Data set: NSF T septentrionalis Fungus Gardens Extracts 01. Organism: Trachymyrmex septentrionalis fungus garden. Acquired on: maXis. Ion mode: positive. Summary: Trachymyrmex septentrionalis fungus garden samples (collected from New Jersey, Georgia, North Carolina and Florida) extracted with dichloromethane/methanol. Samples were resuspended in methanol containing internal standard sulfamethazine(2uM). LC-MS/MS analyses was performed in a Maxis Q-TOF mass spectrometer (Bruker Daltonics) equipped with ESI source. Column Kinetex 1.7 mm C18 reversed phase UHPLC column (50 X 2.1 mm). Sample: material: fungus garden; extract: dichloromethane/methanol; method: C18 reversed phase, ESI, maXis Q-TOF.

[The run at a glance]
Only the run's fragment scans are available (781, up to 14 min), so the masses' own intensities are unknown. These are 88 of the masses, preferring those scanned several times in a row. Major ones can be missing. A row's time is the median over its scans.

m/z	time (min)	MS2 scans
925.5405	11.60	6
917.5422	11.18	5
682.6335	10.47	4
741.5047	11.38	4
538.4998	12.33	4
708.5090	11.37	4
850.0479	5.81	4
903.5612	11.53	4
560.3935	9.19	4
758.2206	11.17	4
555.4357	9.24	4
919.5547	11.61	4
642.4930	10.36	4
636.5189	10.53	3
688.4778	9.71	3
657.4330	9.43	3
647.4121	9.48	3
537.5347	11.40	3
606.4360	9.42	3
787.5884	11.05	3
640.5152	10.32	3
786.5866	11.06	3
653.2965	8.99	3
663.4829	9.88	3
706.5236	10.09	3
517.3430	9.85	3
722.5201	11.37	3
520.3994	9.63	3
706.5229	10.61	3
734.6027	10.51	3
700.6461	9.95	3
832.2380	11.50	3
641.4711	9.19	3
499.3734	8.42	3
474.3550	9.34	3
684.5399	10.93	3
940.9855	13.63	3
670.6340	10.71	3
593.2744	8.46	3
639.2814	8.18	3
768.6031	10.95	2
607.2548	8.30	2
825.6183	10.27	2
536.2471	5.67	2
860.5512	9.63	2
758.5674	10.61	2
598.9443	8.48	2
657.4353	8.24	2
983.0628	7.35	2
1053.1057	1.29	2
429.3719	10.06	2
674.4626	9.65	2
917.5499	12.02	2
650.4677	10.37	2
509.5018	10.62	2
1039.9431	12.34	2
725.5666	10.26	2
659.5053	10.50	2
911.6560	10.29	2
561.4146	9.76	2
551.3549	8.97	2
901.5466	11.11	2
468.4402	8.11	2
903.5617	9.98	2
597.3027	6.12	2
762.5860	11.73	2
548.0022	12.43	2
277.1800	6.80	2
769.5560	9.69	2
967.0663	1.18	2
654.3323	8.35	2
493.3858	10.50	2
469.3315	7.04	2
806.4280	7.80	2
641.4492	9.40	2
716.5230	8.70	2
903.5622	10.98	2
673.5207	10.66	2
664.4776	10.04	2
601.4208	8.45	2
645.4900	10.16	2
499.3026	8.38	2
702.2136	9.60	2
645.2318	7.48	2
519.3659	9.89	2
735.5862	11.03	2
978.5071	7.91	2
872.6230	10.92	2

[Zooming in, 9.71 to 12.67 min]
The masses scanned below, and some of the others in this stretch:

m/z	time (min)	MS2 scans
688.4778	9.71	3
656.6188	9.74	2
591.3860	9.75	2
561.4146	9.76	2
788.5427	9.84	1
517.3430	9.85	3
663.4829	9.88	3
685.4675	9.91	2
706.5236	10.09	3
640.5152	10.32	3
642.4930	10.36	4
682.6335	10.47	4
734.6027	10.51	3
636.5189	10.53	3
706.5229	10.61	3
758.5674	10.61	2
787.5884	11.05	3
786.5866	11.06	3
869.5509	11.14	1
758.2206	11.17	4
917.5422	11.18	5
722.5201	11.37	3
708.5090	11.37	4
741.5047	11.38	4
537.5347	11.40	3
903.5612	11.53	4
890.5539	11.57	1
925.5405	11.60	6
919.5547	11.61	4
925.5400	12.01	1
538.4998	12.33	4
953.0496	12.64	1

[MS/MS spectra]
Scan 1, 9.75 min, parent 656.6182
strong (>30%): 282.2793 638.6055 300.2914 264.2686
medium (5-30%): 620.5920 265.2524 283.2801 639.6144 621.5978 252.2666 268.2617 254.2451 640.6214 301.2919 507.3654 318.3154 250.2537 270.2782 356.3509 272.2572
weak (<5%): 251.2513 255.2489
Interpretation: Likely formula C40H81NO5 ([M+H]+, ion C40H82NO5+). (p = 0.94).
Fragment ions: 638.6055 C40H80NO4+ (H2O lost) | 356.3509 C22H46NO2+ | 318.3154 C22H40N+ | 282.2793 C18H36NO+ | 272.2572 C16H34NO2+ | 270.2782 C17H36NO+ | 265.2524 C18H33O+ | 264.2686 C18H34N+ | 250.2537 C17H32N+

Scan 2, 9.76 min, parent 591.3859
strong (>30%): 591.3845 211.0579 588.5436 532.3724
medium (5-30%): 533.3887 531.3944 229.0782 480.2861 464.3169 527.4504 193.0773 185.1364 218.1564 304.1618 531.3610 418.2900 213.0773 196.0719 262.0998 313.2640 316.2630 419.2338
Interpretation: Best ion formula, uncertain: C32H56NaO8+. A better scan would help confirm this.

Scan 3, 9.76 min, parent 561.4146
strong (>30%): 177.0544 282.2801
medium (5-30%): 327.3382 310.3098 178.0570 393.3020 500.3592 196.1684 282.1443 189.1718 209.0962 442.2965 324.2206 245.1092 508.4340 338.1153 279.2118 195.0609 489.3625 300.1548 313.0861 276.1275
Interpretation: Ion formula C34H57O6+; adduct and structure open. A better scan would help confirm this. Much of the strong signal is not assigned to this ion.

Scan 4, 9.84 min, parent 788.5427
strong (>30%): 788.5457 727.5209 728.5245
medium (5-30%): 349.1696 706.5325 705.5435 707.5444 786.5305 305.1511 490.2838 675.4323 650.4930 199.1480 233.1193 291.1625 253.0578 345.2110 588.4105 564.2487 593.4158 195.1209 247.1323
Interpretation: Best ion formula, uncertain: C42H79NO10P+.

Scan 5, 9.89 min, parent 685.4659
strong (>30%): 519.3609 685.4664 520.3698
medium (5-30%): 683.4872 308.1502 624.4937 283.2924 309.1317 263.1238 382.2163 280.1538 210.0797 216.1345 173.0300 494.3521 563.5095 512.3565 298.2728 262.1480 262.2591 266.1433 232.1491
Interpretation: Best ion formula, uncertain: C39H66NaO8+. Another ion of the same compound would help confirm this.

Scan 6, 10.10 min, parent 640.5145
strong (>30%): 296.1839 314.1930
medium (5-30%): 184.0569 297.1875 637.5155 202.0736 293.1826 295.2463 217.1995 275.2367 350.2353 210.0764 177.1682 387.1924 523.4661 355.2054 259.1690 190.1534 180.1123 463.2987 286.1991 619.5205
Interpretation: Ion formula C37H70NO7+; adduct and structure open. (p = 0.90).
Fragment ions: 296.1839 C16H26NO4+ | 275.2367 C19H31O+ | 259.1690 C17H23O2+ | 210.0764 C10H12NO4+

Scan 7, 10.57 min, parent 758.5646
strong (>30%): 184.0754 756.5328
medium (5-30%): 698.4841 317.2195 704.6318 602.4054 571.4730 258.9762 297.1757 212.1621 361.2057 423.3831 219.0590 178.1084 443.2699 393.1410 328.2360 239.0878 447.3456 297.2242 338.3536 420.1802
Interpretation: Ion formula C42H81NO8P+; adduct and structure open. A better scan would help confirm this.

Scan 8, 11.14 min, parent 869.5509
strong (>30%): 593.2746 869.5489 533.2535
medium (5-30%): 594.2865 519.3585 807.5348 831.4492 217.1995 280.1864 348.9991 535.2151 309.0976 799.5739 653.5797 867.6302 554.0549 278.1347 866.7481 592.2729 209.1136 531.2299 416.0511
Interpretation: Best ion formula, uncertain: C45H83NaO12P+.

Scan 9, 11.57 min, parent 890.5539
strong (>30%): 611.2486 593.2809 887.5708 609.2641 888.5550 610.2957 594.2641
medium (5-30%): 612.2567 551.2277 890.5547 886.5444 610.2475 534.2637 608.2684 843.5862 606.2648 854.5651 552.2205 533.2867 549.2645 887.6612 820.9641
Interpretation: Best ion formula, uncertain: C54H73N4O7+. What was isolated is the M+1 isotope of that ion.

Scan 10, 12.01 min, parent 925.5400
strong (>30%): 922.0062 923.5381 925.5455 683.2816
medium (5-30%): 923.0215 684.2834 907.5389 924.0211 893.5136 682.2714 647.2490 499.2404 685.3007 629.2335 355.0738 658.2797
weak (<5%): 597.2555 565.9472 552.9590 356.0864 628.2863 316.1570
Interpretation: Best ion formula, uncertain: C55H74N4NaO7+. Another ion of the same compound would help confirm this.

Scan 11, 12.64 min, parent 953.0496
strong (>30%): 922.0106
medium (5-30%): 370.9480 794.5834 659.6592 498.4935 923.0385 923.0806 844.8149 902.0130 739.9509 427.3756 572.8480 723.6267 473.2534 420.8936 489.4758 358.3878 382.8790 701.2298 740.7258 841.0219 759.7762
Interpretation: Neutral losses: CH2O to 923.0385, CH5N to 922.0106. No formula scored well. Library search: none.

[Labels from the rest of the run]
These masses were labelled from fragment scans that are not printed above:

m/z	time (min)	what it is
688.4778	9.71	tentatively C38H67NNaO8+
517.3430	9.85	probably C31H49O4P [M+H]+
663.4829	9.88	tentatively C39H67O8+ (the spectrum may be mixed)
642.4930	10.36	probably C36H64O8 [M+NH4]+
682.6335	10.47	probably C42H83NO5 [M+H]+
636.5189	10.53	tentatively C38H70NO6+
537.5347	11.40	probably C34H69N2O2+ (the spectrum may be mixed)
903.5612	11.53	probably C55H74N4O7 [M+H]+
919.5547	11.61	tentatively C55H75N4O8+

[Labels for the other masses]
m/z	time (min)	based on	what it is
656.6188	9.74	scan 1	probably C40H81NO5 [M+H]+
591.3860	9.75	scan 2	tentatively C32H56NaO8+
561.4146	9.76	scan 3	probably C34H57O6+ (the spectrum may be mixed)
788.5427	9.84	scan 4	tentatively C42H79NO10P+
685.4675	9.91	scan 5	tentatively C39H66NaO8+
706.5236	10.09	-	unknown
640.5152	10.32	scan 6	C37H70NO7+
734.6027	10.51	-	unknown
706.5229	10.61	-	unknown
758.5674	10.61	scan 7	probably C42H81NO8P+
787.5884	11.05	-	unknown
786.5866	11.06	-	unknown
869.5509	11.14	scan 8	tentatively C45H83NaO12P+
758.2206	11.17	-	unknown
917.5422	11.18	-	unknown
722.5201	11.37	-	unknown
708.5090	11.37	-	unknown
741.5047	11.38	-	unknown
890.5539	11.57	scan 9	perhaps an isotope peak of C54H73N4O7+
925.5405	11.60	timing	probably [M+Na]+ of the molecule that gives 903.5612 (C55H74N4O7)
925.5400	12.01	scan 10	tentatively C55H74N4NaO7+
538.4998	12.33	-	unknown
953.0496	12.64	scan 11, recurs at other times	unknown (perhaps background, or a peak's tail)

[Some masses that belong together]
- At 11.53 min, 2 masses probably come from one molecule, C55H74N4O7: 903.5612 [M+H]+ and 925.5405 [M+Na]+.